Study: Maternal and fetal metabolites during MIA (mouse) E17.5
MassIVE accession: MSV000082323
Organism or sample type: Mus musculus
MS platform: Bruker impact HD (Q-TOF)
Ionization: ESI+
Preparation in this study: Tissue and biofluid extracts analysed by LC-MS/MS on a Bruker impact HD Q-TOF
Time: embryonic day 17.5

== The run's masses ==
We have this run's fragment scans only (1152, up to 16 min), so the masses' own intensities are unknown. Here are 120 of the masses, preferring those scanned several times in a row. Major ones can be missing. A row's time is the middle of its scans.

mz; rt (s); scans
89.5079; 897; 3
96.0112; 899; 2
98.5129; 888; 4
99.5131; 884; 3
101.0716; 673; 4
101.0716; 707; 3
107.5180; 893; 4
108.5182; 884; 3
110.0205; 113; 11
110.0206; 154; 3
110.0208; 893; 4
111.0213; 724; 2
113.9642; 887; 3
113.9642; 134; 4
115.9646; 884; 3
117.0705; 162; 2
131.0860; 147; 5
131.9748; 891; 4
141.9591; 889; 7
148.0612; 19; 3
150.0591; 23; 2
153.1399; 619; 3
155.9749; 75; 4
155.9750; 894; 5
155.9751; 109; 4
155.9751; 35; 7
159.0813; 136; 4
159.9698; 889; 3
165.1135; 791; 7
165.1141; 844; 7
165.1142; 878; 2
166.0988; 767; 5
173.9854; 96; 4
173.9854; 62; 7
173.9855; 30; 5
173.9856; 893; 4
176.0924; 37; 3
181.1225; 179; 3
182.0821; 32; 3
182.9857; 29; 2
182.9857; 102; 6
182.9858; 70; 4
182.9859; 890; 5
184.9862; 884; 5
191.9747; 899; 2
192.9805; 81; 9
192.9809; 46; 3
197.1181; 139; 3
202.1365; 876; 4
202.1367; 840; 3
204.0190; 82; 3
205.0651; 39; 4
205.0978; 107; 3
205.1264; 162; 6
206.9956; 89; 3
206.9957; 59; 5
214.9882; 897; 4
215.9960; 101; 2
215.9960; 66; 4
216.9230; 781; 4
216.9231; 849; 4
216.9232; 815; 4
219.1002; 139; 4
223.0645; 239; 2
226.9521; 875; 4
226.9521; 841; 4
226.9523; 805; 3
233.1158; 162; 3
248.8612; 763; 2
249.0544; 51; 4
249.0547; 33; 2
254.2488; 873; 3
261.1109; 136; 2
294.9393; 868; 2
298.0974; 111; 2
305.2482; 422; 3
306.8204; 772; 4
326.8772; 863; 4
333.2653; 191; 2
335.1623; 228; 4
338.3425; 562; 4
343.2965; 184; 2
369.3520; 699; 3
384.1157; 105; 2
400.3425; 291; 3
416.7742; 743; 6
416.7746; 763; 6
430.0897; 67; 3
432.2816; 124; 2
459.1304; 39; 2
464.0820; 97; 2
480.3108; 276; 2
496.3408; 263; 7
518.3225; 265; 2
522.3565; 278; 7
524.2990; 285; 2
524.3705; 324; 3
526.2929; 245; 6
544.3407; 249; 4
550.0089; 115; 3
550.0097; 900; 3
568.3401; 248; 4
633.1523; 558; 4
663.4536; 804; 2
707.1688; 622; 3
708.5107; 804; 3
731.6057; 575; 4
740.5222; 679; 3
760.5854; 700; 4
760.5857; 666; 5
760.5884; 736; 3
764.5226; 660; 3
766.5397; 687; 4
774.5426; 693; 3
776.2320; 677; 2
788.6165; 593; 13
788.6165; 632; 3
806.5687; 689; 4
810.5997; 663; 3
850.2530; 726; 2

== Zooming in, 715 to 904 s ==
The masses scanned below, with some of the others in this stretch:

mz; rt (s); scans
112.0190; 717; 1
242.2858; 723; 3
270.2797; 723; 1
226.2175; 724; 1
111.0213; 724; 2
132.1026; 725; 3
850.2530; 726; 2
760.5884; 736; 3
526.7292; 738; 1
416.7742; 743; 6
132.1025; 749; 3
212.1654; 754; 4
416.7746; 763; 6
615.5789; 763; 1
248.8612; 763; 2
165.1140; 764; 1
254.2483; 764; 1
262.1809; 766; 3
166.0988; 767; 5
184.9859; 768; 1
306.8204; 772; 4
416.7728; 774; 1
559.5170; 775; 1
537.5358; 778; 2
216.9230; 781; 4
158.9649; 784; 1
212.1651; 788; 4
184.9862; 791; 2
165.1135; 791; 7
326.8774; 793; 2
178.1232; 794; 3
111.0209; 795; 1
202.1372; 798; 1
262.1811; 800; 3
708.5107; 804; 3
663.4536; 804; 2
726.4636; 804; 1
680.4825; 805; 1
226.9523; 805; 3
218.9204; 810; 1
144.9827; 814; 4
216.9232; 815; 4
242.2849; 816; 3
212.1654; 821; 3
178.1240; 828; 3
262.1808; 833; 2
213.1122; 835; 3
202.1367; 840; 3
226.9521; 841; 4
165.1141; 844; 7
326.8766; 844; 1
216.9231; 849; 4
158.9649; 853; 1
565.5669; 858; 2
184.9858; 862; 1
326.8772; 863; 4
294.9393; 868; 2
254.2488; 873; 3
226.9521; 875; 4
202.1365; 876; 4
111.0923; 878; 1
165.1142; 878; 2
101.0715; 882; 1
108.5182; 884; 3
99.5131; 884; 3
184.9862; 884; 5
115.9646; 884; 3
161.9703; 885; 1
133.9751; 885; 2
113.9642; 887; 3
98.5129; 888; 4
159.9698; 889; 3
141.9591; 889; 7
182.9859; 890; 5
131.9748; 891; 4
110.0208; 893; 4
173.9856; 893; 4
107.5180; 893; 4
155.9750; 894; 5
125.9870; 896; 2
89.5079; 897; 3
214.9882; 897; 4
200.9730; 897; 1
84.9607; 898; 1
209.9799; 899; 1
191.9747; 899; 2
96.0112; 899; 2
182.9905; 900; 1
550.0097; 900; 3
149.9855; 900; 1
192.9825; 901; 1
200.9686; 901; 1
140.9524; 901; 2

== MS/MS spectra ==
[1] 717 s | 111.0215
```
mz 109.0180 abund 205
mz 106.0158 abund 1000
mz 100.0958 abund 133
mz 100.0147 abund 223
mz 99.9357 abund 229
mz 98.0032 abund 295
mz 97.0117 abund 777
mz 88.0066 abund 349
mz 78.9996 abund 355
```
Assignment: Best ion formula, uncertain: C2H8O3P+. A better scan would help confirm this. Some main peaks are unassigned, so the spectrum may be mixed.

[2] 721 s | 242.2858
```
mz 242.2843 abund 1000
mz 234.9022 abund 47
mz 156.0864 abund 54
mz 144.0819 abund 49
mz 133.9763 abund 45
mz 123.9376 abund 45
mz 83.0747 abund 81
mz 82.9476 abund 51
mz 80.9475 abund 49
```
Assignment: Composition C16H36N+; not identified further. A better scan would help confirm this.

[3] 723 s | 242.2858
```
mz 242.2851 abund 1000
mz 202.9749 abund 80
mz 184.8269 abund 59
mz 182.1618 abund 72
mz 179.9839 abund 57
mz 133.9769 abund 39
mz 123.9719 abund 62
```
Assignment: Best ion formula, uncertain: C16H36N+. A better scan would help confirm this.

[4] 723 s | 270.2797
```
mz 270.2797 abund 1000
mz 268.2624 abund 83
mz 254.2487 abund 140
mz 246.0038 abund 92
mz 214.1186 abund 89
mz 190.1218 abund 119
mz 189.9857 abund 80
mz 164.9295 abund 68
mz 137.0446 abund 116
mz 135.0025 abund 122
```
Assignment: Best ion formula, uncertain: C17H36NO+.

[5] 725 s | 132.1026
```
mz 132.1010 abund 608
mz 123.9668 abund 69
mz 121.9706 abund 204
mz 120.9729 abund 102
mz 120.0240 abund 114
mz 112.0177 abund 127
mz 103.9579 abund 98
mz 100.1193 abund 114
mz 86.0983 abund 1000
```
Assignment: Best ion formula, uncertain: C6H14NO2+.

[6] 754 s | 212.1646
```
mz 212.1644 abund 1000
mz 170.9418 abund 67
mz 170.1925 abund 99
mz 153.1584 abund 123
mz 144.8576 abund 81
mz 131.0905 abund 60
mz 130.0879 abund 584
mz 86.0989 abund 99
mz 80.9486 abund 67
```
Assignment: Best ion formula, uncertain: C12H22NO2+. A better scan would help confirm this.

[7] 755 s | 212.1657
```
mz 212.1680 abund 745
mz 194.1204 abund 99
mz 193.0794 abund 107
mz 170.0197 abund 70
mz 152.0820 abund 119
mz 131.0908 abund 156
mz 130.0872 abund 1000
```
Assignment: Candidate ion formulas, none certain: C12H22NO2+, score 0.34.

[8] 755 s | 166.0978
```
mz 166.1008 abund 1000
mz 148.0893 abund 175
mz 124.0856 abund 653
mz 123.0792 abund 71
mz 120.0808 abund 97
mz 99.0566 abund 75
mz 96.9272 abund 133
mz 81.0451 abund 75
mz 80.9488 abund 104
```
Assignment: Candidate ion formulas, none certain: C8H12N3O+, score 0.86. The first would be C8H11N3O as [M+H]+. Assuming C8H12N3O+: assigned product ions: 124.0856 C6H10N3+, 99.0566 C4H7N2O+, 81.0451 C4H5N2+.

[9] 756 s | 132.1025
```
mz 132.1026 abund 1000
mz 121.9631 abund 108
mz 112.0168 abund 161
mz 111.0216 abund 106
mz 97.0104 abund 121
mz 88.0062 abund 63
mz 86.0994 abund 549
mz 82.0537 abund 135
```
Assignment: Composition C6H14NO2+; not identified further. A better scan would help confirm this.

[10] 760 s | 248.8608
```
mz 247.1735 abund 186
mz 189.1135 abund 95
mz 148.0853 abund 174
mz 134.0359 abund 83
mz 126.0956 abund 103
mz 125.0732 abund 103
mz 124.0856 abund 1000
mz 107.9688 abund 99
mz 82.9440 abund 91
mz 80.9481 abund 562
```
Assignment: Likely inorganic or metal-containing ion. A better scan would help confirm this. Estimated probability 0.77.

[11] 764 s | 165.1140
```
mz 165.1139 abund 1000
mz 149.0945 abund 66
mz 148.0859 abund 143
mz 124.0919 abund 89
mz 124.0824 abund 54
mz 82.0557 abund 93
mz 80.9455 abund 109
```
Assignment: Best ion formula, uncertain: C8H13N4+. A better scan would help confirm this.

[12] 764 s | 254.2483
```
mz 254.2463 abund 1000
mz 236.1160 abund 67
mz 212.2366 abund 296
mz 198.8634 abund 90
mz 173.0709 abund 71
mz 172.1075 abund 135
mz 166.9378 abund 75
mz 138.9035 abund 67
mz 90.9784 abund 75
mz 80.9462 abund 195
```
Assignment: Best ion formula, uncertain: C16H32NO+.

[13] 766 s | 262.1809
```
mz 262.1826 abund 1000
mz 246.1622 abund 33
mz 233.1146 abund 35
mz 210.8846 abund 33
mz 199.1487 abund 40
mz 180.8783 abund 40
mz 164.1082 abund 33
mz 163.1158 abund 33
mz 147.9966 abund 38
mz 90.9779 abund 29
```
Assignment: Best ion formula, uncertain: C16H24NO2+.

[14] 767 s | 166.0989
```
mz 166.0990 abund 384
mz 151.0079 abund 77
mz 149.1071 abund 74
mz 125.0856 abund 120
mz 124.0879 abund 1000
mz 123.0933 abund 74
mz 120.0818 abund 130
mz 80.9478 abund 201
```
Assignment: Best ion formula, uncertain: C8H12N3O+. A better scan would help confirm this. Estimated probability 0.53.
Peak formulas, by exact mass: 166.0990: C8H12N3O+ (precursor); 124.0879: C6H10N3+ loss of C2H2O

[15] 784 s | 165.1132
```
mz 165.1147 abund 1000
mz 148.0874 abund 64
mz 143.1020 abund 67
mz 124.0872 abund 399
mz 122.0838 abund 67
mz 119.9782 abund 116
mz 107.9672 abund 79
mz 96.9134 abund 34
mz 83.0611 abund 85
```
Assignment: Best ion formula, uncertain: C8H13N4+. Estimated probability 0.88.
Peak formulas, by exact mass: 165.1147: C8H13N4+ (precursor); 148.0874: C8H10N3+ loss of NH3; 124.0872: C6H10N3+ loss of C2H3N; 83.0611: C4H7N2+ loss of C4H6N2

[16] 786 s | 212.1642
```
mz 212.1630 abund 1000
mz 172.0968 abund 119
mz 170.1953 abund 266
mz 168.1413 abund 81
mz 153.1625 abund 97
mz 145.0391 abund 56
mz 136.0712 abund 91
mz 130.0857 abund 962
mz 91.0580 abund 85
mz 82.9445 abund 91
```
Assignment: Likely formula C12H21NO2 ([M+H]+, ion C12H22NO2+). A better scan would help confirm this. Estimated probability 0.79.
Possible structures for C12H21NO2 [M+H]+ (probability): 1-(cyclohexylamino)cyclopentane-1-carboxylic acid, O=C(O)C1(NC2CCCCC2)CCCC1 0.12; cyclohexyl piperidine-2-carboxylate, O=C(OC1CCCCC1)C1CCCCN1 0.03; cyclohexyl piperidine-1-carboxylate, O=C(OC1CCCCC1)N1CCCCC1 0.03; something else 0.82
Peak formulas, by exact mass: 212.1630: C12H22NO2+ (precursor); 153.1625: C11H21+ loss of CHNO2; 130.0857: C6H12NO2+ loss of C6H10

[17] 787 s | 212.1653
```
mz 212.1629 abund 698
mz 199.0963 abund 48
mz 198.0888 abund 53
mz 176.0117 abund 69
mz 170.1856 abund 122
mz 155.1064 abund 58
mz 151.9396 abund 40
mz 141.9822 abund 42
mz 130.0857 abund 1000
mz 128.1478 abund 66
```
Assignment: Likely formula C12H21NO2 ([M+H]+, ion C12H22NO2+). A better scan would help confirm this. Estimated probability 0.74.
Possible structures for C12H21NO2 [M+H]+ (probability): 1-(cyclohexylamino)cyclopentane-1-carboxylic acid, O=C(O)C1(NC2CCCCC2)CCCC1 0.12; cyclohexyl piperidine-2-carboxylate, O=C(OC1CCCCC1)C1CCCCN1 0.03; cyclohexyl piperidine-1-carboxylate, O=C(OC1CCCCC1)N1CCCCC1 0.03; something else 0.82
Peak formulas, by exact mass: 212.1629: C12H22NO2+ (precursor); 155.1064: C9H15O2+ loss of C3H7N; 130.0857: C6H12NO2+ loss of C6H10

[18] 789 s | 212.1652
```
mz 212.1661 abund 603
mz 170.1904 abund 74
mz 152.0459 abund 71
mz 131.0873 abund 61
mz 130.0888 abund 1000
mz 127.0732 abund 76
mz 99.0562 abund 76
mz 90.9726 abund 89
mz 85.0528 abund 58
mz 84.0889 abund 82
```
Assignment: Best ion formula, uncertain: C12H22NO2+. A better scan would help confirm this.

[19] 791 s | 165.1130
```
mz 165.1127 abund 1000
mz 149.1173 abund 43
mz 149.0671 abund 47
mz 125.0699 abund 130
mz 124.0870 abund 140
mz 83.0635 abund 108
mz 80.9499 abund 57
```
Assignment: Best ion formula, uncertain: C8H13N4+. A better scan would help confirm this.

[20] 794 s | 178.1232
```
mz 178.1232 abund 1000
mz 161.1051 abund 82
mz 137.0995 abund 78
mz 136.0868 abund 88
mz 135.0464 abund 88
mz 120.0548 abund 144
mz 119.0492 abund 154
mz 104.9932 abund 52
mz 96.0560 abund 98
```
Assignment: Best ion formula, uncertain: C11H16NO+.

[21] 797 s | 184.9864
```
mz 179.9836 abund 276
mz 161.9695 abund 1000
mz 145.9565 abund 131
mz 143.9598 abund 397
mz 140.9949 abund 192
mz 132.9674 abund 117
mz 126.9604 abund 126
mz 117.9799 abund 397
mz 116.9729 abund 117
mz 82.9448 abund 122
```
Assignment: Likely inorganic or metal-containing ion. Estimated probability 0.80.

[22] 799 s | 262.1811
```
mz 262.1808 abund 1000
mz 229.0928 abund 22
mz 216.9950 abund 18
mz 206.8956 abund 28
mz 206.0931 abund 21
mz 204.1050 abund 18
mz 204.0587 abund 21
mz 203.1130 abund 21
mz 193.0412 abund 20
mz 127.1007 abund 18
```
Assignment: Best ion formula, uncertain: C16H24NO2+. A better scan would help confirm this.

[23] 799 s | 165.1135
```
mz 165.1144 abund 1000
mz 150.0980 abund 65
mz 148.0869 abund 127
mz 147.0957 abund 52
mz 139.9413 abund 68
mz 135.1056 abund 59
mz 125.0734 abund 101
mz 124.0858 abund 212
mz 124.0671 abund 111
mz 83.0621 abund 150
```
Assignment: Best ion formula, uncertain: C8H13N4+.

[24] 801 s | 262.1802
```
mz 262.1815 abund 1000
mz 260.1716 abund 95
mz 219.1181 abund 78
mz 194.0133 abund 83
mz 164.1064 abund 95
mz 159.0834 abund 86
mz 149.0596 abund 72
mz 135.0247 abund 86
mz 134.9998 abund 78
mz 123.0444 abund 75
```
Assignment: Best ion formula, uncertain: C16H24NO2+.

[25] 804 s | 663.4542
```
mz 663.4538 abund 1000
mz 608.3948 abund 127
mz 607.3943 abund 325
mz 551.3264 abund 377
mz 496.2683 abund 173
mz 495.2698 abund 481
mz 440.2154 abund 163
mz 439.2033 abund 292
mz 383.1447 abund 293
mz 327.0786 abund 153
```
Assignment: Tentatively Tris(2,4-di-tert-butylphenyl)phosphate, CC(C)(C)c1ccc(OP(=O)(Oc2ccc(C(C)(C)C)cc2C(C)(C)C)Oc2ccc(C(C)(C)C)cc2C(C)(C)C)c(C(C)(C)C)c1 (C42H63O4P, [M+H]+). Estimated probability 0.54. Class: Organic phosphoric acids and derivatives.
Possible structures for C42H63O4P [M+H]+ (probability): Tris(2,4-di-tert-butylphenyl)phosphate, CC(C)(C)c1ccc(OP(=O)(Oc2ccc(C(C)(C)C)cc2C(C)(C)C)Oc2ccc(C(C)(C)C)cc2C(C)(C)C)c(C(C)(C)C)c1 0.54; something else 0.46
Peak formulas, by exact mass: 663.4538: C42H64O4P+ (precursor); 607.3943: C38H56O4P+ loss of C4H8; 551.3264: C34H48O4P+; 495.2698: C30H40O4P+; 439.2033: C26H32O4P+

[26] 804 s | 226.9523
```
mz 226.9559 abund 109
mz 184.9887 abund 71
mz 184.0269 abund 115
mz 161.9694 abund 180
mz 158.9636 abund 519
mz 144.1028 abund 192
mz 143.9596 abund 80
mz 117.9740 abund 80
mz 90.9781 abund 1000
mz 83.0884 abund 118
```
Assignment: Likely salt cluster ion. Estimated probability 0.80.

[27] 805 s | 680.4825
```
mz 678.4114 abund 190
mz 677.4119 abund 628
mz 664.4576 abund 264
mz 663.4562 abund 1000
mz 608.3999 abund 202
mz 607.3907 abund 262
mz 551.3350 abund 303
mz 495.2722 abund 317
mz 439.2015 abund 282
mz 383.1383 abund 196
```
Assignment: Elutes with scan 25, and the two masses fit one molecule, C42H63O4P, as [M+H]+ there and [M+NH4]+ here. Likely Tris(2,4-di-tert-butylphenyl)phosphate, CC(C)(C)c1ccc(OP(=O)(Oc2ccc(C(C)(C)C)cc2C(C)(C)C)Oc2ccc(C(C)(C)C)cc2C(C)(C)C)c(C(C)(C)C)c1 (C42H63O4P, [M+NH4]+). Estimated probability 0.74. Class: Organic phosphoric acids and derivatives. A better scan would help confirm this.
Possible structures for C42H63O4P [M+NH4]+ (probability): Tris(2,4-di-tert-butylphenyl)phosphate, CC(C)(C)c1ccc(OP(=O)(Oc2ccc(C(C)(C)C)cc2C(C)(C)C)Oc2ccc(C(C)(C)C)cc2C(C)(C)C)c(C(C)(C)C)c1 0.74; something else 0.26
Peak formulas, by exact mass: 663.4562: C42H64O4P+ loss of NH3; 607.3907: C38H56O4P+ loss of C4H11N; 439.2015: C26H32O4P+; 383.1383: C22H24O4P+

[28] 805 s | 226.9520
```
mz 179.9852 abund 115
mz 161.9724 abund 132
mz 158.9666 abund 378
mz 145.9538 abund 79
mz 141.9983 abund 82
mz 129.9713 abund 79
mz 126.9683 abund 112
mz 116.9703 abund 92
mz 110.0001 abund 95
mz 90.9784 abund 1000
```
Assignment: Likely salt cluster ion. Estimated probability 0.80.

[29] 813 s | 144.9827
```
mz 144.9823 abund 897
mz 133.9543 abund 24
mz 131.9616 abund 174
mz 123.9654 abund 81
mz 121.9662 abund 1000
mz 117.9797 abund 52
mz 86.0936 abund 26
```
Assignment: Likely inorganic or metal-containing ion. Estimated probability 0.80.

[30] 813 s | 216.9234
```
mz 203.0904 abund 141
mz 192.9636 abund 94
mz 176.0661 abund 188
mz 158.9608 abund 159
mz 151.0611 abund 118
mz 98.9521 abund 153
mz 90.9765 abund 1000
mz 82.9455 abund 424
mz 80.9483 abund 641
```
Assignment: Probably not a sample metabolite as such: salt cluster ion, C2O2ClF3Na3+. A better scan would help confirm this. Estimated probability 0.95.

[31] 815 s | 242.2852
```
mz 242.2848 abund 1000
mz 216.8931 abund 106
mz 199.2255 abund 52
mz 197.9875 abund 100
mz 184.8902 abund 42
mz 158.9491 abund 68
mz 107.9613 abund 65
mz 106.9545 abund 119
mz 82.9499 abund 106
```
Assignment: Best ion formula, uncertain: C16H36N+.

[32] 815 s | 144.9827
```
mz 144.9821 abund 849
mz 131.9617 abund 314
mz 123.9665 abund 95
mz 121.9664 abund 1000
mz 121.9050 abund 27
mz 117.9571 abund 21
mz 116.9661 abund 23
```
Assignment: Likely inorganic or metal-containing ion. Estimated probability 0.80.

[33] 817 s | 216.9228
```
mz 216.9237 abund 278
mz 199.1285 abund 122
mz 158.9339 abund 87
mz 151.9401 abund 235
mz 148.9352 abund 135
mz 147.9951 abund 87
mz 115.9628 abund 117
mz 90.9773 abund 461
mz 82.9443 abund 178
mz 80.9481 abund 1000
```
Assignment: Likely inorganic or metal-containing ion. Estimated probability 0.80.

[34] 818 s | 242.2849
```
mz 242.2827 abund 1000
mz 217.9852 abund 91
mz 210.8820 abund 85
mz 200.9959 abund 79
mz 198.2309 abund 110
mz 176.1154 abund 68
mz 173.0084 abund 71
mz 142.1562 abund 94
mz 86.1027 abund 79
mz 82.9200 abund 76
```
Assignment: Best ion formula, uncertain: C16H36N+. A better scan would help confirm this.

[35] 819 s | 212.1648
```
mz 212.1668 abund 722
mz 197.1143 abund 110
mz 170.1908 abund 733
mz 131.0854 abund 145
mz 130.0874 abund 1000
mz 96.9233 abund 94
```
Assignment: No annotation.

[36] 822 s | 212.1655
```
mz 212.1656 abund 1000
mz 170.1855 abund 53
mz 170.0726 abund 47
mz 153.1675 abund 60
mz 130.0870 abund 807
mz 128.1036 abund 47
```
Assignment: Composition C12H22NO2+; not identified further. A better scan would help confirm this. Estimated probability 0.95.
Possible structures for C12H21NO2 [M+H]+ (probability): 1-(cyclohexylamino)cyclopentane-1-carboxylic acid, O=C(O)C1(NC2CCCCC2)CCCC1 0.11; something else 0.89
Peak formulas, by exact mass: 212.1656: C12H22NO2+ (precursor); 130.0870: C6H12NO2+ loss of C6H10

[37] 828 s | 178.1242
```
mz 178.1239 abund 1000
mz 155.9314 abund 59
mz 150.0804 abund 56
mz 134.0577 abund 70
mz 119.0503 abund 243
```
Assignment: Composition C11H16NO+; not identified further. A better scan would help confirm this. Estimated probability 0.92.
Peak formulas, by exact mass: 178.1239: C11H16NO+ (precursor); 119.0503: C8H7O+ loss of C3H9N

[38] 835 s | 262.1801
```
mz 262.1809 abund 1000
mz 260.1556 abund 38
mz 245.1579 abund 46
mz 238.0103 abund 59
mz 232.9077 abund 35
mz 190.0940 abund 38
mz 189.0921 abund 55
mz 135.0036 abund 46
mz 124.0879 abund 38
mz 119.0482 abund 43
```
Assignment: Best ion formula, uncertain: C16H24NO2+.

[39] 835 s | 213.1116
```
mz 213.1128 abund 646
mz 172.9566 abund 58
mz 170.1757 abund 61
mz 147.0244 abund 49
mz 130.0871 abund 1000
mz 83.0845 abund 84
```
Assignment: Unassigned.

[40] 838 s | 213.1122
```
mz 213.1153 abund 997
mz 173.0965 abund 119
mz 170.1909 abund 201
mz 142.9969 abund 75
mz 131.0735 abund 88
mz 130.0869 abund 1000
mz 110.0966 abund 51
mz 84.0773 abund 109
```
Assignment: No confident match or formula.

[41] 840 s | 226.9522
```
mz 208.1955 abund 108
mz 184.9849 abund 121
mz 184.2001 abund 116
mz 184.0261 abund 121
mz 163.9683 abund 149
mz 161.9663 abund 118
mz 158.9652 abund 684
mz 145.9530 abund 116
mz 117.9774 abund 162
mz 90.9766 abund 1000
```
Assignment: Likely salt cluster ion. Estimated probability 0.80.

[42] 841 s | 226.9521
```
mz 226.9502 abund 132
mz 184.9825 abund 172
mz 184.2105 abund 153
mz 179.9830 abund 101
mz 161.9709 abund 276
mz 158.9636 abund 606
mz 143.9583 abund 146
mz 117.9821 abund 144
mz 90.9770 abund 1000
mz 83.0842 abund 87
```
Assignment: Likely salt cluster ion. Estimated probability 0.80.

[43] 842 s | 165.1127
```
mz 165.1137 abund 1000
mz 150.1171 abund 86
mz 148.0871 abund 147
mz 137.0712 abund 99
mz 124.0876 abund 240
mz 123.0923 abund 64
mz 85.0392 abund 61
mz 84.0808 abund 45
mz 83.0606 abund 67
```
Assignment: Best ion formula, uncertain: C8H13N4+. Estimated probability 0.52.
Peak formulas, by exact mass: 165.1137: C8H13N4+ (precursor); 148.0871: C8H10N3+ loss of NH3; 124.0876: C6H10N3+ loss of C2H3N; 123.0923: C7H11N2+ loss of CH2N2; 84.0808: C5H10N+ loss of C3H3N3; 83.0606: C4H7N2+ loss of C4H6N2

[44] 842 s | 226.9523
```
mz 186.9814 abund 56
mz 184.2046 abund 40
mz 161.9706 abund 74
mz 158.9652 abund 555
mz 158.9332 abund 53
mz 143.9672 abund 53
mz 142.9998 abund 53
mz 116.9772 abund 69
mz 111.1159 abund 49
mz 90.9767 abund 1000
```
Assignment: Likely salt cluster ion. Estimated probability 0.97.

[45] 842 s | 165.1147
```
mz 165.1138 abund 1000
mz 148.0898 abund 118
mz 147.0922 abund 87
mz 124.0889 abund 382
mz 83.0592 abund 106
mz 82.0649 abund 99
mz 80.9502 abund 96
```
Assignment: Best ion formula, uncertain: C8H13N4+. A better scan would help confirm this.

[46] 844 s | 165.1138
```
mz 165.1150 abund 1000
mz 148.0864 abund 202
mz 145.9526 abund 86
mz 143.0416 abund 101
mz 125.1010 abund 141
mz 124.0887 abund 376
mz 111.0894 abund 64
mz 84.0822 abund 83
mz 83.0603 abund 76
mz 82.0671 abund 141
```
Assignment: Best ion formula, uncertain: C8H13N4+. A better scan would help confirm this.

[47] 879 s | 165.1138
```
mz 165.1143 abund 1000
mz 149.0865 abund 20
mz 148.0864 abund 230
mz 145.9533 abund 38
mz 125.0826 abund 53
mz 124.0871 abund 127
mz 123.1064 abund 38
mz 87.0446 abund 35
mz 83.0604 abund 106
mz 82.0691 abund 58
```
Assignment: Composition C8H13N4+; not identified further. Estimated probability 1.00.
Peak formulas, by exact mass: 165.1143: C8H13N4+ (precursor); 148.0864: C8H10N3+ loss of NH3; 125.0826: C5H9N4+ loss of C3H4; 124.0871: C6H10N3+ loss of C2H3N; 83.0604: C4H7N2+ loss of C4H6N2

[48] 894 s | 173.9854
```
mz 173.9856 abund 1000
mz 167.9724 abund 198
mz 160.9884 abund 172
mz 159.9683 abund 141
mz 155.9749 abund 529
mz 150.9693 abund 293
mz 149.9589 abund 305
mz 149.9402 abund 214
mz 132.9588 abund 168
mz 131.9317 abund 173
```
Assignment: Likely inorganic or metal-containing ion. Estimated probability 0.80.

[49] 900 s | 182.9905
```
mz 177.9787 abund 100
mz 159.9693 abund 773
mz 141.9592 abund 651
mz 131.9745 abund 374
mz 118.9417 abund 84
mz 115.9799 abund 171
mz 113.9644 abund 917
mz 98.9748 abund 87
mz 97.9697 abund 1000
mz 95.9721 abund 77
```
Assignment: Likely inorganic or metal-containing ion. Estimated probability 0.80.

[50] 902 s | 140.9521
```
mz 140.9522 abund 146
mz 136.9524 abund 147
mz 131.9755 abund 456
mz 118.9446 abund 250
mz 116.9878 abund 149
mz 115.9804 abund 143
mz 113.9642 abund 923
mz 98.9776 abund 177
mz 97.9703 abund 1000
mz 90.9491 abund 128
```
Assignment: Likely inorganic or metal-containing ion. Estimated probability 0.80.

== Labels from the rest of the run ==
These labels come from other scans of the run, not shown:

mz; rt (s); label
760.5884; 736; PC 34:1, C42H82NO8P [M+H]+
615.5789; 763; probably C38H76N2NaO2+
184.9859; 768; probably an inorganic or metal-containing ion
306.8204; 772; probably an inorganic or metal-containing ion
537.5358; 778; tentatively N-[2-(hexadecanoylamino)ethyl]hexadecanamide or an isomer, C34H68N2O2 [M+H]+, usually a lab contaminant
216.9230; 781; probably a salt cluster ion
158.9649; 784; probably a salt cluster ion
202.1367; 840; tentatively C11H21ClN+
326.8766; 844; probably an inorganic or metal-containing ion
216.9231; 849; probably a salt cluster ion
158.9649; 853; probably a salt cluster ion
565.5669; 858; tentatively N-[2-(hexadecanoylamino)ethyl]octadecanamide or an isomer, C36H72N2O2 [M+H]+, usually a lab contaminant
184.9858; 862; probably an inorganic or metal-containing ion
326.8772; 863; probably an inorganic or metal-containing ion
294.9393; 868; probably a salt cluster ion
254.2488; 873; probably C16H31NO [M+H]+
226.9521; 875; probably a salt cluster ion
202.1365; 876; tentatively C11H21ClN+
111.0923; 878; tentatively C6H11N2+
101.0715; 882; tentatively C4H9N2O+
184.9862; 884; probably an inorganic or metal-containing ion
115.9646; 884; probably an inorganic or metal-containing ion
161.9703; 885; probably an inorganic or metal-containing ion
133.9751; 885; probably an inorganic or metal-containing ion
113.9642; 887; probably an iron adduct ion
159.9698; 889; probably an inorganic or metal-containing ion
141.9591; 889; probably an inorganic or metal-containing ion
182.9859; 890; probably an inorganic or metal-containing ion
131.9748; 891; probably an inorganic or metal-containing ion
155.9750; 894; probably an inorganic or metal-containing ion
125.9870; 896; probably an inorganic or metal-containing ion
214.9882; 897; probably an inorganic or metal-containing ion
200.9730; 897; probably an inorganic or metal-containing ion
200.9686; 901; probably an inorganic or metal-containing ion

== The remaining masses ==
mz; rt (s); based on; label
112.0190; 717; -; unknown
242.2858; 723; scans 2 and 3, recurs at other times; probably C16H36N+ (perhaps background, or a peak's tail)
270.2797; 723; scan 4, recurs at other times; tentatively C17H36NO+ (perhaps background, or a peak's tail)
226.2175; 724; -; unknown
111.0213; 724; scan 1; tentatively C2H8O3P+ (the spectrum may be mixed)
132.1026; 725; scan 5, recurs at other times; tentatively C6H14NO2+ (perhaps background, or a peak's tail)
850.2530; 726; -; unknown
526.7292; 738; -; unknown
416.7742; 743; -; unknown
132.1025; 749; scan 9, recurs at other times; probably C6H14NO2+ (perhaps background, or a peak's tail)
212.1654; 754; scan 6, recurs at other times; tentatively C12H22NO2+ (perhaps background, or a peak's tail)
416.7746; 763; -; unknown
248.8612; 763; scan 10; probably an inorganic or metal-containing ion
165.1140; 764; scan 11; tentatively C8H13N4+
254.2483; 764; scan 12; tentatively C16H32NO+
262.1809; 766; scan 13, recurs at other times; tentatively C16H24NO2+ (perhaps background, or a peak's tail)
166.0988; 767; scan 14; tentatively C8H12N3O+
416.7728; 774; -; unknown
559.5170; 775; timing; probably [M+Na]+ of the molecule that gives 537.5358 (tentatively N-[2-(hexadecanoylamino)ethyl]hexadecanamide or an isomer), usually a lab contaminant
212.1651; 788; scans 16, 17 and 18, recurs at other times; probably C12H21NO2 [M+H]+ (perhaps background, or a peak's tail)
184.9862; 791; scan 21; probably an inorganic or metal-containing ion
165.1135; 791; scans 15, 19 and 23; tentatively C8H13N4+
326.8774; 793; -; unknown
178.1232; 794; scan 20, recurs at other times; tentatively C11H16NO+ (perhaps background, or a peak's tail)
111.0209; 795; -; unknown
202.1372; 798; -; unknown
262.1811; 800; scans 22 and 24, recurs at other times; tentatively C16H24NO2+ (perhaps background, or a peak's tail)
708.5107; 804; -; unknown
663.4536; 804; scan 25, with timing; probably [M+H]+ of the molecule that gives 680.4825 (likely Tris(2,4-di-tert-butylphenyl)phosphate), usually a lab contaminant
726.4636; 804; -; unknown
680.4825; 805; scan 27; likely Tris(2,4-di-tert-butylphenyl)phosphate, C42H63O4P [M+NH4]+, usually a lab contaminant
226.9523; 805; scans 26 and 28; probably a salt cluster ion
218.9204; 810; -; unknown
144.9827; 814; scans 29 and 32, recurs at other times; probably an inorganic or metal-containing ion (perhaps background, or a peak's tail)
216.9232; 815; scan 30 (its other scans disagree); probably a salt cluster ion
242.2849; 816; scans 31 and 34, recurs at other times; tentatively C16H36N+ (perhaps background, or a peak's tail)
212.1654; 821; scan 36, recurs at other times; probably C12H22NO2+ (perhaps background, or a peak's tail)
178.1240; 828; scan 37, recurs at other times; probably C11H16NO+ (perhaps background, or a peak's tail)
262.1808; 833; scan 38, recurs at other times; tentatively C16H24NO2+ (perhaps background, or a peak's tail)
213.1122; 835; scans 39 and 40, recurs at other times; unknown (perhaps background, or a peak's tail)
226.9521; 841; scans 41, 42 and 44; probably a salt cluster ion
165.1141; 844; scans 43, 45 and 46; tentatively C8H13N4+
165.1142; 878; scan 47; C8H13N4+
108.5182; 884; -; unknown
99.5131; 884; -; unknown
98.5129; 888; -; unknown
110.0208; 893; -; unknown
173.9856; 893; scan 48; probably an inorganic or metal-containing ion
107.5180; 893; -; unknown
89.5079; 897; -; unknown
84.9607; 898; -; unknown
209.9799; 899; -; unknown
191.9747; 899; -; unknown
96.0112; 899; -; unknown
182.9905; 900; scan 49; probably an inorganic or metal-containing ion
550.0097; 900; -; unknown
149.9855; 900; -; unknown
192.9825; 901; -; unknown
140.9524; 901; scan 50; probably an inorganic or metal-containing ion

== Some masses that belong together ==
- At 778 s, 2 masses probably come from one molecule, tentatively N-[2-(hexadecanoylamino)ethyl]hexadecanamide or an isomer (C34H68N2O2), usually a lab contaminant: 537.5358 [M+H]+ and 559.5170 [M+Na]+.
- At 805 s, 2 masses probably come from one molecule, likely Tris(2,4-di-tert-butylphenyl)phosphate (C42H63O4P), usually a lab contaminant: 680.4825 [M+NH4]+ and 663.4536 [M+H]+.